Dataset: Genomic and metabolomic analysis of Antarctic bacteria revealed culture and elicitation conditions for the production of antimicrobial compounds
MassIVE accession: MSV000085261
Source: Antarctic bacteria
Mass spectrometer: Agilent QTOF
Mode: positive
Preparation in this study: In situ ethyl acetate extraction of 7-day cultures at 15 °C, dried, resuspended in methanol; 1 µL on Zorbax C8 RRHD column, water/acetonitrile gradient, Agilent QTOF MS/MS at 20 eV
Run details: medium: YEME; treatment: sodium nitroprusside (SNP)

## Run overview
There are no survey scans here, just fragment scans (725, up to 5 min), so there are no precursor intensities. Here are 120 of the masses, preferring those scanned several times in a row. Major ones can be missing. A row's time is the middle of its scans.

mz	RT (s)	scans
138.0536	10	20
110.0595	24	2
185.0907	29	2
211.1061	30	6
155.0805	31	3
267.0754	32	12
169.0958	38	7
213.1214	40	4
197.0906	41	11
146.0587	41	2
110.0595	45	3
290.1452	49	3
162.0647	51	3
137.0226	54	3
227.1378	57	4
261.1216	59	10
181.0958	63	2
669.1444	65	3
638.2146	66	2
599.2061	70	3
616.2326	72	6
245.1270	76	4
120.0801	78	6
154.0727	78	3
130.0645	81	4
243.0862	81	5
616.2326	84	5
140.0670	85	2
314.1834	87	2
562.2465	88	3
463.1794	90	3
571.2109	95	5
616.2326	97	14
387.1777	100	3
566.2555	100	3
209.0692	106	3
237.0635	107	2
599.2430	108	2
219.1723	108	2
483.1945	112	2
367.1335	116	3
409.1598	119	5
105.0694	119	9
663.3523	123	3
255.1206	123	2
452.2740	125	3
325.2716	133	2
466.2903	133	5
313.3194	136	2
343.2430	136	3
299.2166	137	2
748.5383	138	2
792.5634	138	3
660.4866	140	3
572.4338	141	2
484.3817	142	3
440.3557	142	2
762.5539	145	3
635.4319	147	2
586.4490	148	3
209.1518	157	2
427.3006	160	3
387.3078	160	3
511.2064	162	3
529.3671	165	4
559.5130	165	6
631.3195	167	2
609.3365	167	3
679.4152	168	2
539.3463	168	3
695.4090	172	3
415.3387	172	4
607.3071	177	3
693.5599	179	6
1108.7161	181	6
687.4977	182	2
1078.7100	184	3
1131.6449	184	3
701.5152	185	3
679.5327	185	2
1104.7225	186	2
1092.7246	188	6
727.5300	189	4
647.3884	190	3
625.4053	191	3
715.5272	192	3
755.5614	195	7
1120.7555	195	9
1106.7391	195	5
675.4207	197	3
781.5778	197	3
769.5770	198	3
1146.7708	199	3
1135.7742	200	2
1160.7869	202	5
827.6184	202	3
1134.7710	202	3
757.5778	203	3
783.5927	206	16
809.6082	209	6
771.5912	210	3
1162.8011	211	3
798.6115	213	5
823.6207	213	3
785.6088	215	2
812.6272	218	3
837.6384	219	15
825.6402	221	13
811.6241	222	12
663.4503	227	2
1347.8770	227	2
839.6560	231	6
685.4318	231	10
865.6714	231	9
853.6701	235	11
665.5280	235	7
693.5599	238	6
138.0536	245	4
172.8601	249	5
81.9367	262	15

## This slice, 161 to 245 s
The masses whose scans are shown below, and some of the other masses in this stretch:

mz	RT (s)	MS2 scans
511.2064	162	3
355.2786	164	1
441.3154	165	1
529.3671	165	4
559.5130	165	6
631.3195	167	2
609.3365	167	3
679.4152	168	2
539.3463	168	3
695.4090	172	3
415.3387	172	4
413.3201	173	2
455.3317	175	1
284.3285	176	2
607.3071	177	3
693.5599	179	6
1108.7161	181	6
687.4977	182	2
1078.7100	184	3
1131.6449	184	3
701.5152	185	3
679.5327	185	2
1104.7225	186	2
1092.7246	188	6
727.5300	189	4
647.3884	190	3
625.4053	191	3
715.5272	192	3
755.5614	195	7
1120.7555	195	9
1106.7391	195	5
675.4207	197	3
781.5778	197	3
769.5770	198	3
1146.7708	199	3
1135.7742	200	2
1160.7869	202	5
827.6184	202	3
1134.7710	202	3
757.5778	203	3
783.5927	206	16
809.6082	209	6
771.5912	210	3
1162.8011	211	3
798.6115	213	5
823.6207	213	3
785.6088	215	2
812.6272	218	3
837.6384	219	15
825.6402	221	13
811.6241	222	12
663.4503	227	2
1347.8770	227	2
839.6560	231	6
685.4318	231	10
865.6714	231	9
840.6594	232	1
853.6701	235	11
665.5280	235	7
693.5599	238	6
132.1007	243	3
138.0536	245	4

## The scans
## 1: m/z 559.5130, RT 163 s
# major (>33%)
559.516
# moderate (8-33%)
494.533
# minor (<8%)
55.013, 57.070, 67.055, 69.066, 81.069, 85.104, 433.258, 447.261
Composition C34H68N2NaO2+; not identified further. This ion alone may not settle the call.

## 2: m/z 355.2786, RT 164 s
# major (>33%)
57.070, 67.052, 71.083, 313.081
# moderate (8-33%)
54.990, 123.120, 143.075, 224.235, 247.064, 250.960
Reads as siloxane background ion. This scan alone may not settle the call.

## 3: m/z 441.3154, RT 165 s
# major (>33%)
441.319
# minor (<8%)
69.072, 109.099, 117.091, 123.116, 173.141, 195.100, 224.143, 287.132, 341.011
Reads as siloxane background ion. This scan alone may not settle the call.

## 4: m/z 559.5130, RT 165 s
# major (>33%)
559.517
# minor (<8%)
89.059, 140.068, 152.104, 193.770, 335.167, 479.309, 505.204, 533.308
Tentatively N-[2-(hexadecanoylamino)ethyl]hexadecanamide, CCCCCCCCCCCCCCCC(=O)NCCNC(=O)CCCCCCCCCCCCCCC or a related isomer (C34H68N2O2, [M+Na]+). Likely class: Fatty Acyls. This ion alone may not settle the call.
Fragment ions:
  559.517 C34H68N2NaO2+ (precursor)
  152.104 C7H15NNaO+
  140.068 C5H11NNaO2+

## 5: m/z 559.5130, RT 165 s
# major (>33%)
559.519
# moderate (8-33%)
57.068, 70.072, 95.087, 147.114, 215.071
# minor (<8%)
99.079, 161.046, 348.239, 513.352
Composition C34H68N2NaO2+; not identified further. This ion alone may not settle the call.

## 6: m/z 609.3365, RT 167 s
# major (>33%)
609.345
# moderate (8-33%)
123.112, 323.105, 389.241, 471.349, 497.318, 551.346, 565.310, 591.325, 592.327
Mass differences fit H2O to 591.325.

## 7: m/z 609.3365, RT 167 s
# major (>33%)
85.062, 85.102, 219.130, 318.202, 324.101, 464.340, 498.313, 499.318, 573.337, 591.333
Low-mass fragments fit 85.102 C6H13+.

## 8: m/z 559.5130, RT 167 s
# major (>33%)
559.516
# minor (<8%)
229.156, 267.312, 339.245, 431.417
Composition C34H68N2NaO2+; not identified further. This ion alone may not settle the call.

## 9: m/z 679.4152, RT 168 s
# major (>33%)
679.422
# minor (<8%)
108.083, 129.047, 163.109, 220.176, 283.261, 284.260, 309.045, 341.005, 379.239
Composition C39H60NaO8+; not identified further. This ion alone may not settle the call.

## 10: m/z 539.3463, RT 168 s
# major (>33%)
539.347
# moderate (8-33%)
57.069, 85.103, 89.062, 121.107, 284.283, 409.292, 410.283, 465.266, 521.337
Mass differences fit H2O to 521.337. Low-mass fragments fit 57.069 C4H9+.

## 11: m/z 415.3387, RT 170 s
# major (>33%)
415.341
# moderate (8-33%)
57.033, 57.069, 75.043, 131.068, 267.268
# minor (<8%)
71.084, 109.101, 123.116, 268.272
C24H47O5+; most likely C24H46O5 as [M+H]+. No structure assigned.
Fragment ions:
  415.341 C24H47O5+ (precursor)
  267.268 C18H35O+
  131.068 C6H11O3+
  123.116 C9H15+
  109.101 C8H13+
  75.043 C3H7O2+
  71.084 C5H11+
  57.069 C4H9+
  57.033 C3H5O+

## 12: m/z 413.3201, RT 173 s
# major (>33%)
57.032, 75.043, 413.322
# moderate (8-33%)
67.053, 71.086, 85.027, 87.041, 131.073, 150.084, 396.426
Tentative composition C24H45O5+. This scan alone may not settle the call.

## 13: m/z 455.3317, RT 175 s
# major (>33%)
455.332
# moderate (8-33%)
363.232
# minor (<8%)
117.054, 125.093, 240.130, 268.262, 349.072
Tentative composition C24H48NaO6+. This scan alone may not settle the call.

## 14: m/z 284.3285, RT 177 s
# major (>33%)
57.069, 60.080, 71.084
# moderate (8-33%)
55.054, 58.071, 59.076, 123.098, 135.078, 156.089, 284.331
Composition C19H42N+; not identified further. Likely class: Organonitrogen compounds.
Fragment ions:
  284.331 C19H42N+ (precursor)
  71.084 C5H11+
  60.080 C3H10N+
  57.069 C4H9+
  55.054 C4H7+

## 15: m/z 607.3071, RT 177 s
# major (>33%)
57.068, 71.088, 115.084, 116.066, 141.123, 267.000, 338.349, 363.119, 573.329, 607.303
Low-mass fragments fit 57.068 C4H9+.

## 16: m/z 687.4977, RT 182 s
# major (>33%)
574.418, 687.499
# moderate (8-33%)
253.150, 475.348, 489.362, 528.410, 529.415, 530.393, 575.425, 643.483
Tentative composition C38H72O8P+. This ion alone may not settle the call.

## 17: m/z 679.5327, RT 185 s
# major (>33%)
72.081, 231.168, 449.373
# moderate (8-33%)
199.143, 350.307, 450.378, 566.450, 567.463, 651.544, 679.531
Low-mass fragments fit 72.081 C4H10N+.

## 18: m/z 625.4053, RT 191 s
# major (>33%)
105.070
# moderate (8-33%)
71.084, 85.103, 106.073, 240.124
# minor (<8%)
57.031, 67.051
Low-mass fragments fit 105.070 C8H9+, 71.084 C5H11+.

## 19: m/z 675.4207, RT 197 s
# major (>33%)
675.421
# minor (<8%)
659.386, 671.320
C40H60NaO7+; most likely C40H60O7 as [M+Na]+. No structure assigned. This scan alone may not settle the call.
Fragment ions:
  675.421 C40H60NaO7+ (precursor)
  659.386 C39H56NaO7+ loss of CH4

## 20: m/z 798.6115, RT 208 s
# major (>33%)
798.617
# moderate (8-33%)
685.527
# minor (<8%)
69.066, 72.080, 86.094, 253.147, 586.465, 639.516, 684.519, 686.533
Low-mass fragments fit 86.094 C5H12N+, 72.080 C4H10N+.

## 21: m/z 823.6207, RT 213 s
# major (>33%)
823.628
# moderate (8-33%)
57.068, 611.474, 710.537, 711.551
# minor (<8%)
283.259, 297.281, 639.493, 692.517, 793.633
No annotation.

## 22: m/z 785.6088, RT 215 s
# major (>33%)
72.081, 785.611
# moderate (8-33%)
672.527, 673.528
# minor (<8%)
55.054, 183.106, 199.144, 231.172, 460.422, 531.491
Low-mass fragments fit 72.081 C4H10N+, 55.054 C4H7+.

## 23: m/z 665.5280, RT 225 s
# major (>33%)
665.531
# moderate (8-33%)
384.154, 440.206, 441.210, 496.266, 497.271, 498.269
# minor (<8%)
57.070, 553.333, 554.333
Low-mass fragments fit 57.070 C4H9+.

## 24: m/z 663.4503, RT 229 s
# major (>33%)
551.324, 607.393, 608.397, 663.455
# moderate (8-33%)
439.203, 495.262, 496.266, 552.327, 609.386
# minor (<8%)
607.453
Level 3: C42H63O4P | [M+H]+ | Tris(2,4-di-tert-butylphenyl)phosphate or isomer | c1cc(C(C)(C)C)cc(C(C)(C)C)c1OP(=O)(Oc1ccc(C(C)(C)C)cc1C(C)(C)C)Oc1ccc(C(C)(C)C)cc1C(C)(C)C. Class: Organic acids and derivatives / Organic phosphoric acids and derivatives.
Fragment ions:
  663.455 C42H64O4P+ (precursor)
  607.393 C38H56O4P+ loss of C4H8
  551.324 C34H48O4P+
  439.203 C26H32O4P+

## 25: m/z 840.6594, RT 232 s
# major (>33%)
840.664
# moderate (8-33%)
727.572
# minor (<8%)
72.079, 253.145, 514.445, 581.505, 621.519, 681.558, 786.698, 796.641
Low-mass fragments fit 72.079 C4H10N+.

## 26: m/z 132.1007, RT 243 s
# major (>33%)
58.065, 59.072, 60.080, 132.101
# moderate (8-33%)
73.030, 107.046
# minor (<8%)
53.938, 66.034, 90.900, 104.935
Composition C6H14NO2+; not identified further. Likely class: Organonitrogen compounds.
Fragment ions:
  132.101 C6H14NO2+ (precursor)
  73.030 C3H5O2+ loss of C3H9N
  66.034 C4H4N+
  60.080 C3H10N+ loss of C3H4O2
  58.065 C3H8N+ loss of C3H6O2
Candidates for C6H13NO2 [M+H]+, with the chance of each:
  Beta-alanine betaine, C[N+](C)(C)CCC(=O)[O-]: 0.52
  none of these: 0.48

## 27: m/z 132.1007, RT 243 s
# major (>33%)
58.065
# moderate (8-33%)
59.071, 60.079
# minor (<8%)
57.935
Composition C6H14NO2+; not identified further.
Fragment ions:
  60.079 C3H10N+ loss of C3H4O2
  58.065 C3H8N+ loss of C3H6O2
Candidates, with the chance of each:
  (2-hydroxy-3-oxopropyl)-trimethylazanium, C[N+](C)(C)CC(O)C=O as [M]+: 0.04
  acetyloxymethyl(trimethyl)azanium, CC(=O)OC[N+](C)(C)C as [M]+: 0.04
  Beta-alanine betaine, C[N+](C)(C)CCC(=O)[O-] as [M]+: 0.04
  none of these: 0.88

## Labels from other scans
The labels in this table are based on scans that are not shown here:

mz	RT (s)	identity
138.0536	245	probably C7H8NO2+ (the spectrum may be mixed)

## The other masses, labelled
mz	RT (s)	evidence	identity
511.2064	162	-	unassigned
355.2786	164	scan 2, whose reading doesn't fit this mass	unassigned
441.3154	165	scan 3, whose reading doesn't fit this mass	unassigned
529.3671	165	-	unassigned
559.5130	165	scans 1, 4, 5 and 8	tentatively N-[2-(hexadecanoylamino)ethyl]hexadecanamide or an isomer, C34H68N2O2 [M+Na]+, usually a lab contaminant
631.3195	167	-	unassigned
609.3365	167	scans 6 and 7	unassigned
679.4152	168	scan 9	probably C39H60NaO8+
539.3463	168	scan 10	unassigned
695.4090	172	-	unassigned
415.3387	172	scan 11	probably C24H46O5 [M+H]+
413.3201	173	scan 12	tentatively C24H45O5+
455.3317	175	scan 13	tentatively C24H48NaO6+
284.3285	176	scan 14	C19H42N+
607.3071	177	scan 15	unassigned
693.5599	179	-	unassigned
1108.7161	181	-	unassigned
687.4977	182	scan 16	tentatively C38H72O8P+
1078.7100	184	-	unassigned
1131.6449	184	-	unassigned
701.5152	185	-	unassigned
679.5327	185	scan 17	unassigned
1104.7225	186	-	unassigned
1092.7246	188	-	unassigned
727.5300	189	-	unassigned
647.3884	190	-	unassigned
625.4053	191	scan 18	unassigned
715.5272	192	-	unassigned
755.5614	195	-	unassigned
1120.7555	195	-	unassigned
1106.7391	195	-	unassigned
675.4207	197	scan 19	probably C40H60O7 [M+Na]+
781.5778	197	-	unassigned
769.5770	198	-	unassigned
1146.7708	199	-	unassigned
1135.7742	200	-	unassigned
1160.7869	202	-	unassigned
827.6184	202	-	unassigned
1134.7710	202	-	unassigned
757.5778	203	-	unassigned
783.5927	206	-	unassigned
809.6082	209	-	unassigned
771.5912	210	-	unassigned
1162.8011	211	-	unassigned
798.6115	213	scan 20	unassigned
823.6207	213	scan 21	unassigned
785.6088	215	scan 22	unassigned
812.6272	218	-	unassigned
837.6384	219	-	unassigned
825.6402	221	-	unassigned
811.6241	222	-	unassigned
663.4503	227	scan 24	tentatively Tris(2,4-di-tert-butylphenyl)phosphate or an isomer, C42H63O4P [M+H]+, usually a lab contaminant
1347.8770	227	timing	probably [2M+Na]+ of the molecule that gives 663.4503 (tentatively Tris(2,4-di-tert-butylphenyl)phosphate or an isomer), usually a lab contaminant
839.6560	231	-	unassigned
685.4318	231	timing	probably [M+Na]+ of the molecule that gives 663.4503 (tentatively Tris(2,4-di-tert-butylphenyl)phosphate or an isomer), usually a lab contaminant
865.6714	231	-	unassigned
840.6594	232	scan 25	unassigned
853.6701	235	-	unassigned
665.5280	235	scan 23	unassigned
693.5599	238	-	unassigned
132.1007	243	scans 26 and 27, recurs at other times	C6H14NO2+ (perhaps background, or a peak's tail)

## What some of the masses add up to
- At 227 s, 3 masses probably come from one molecule, tentatively Tris(2,4-di-tert-butylphenyl)phosphate or an isomer (C42H63O4P), usually a lab contaminant: 663.4503 [M+H]+, 685.4318 [M+Na]+ and 1347.8770 [2M+Na]+.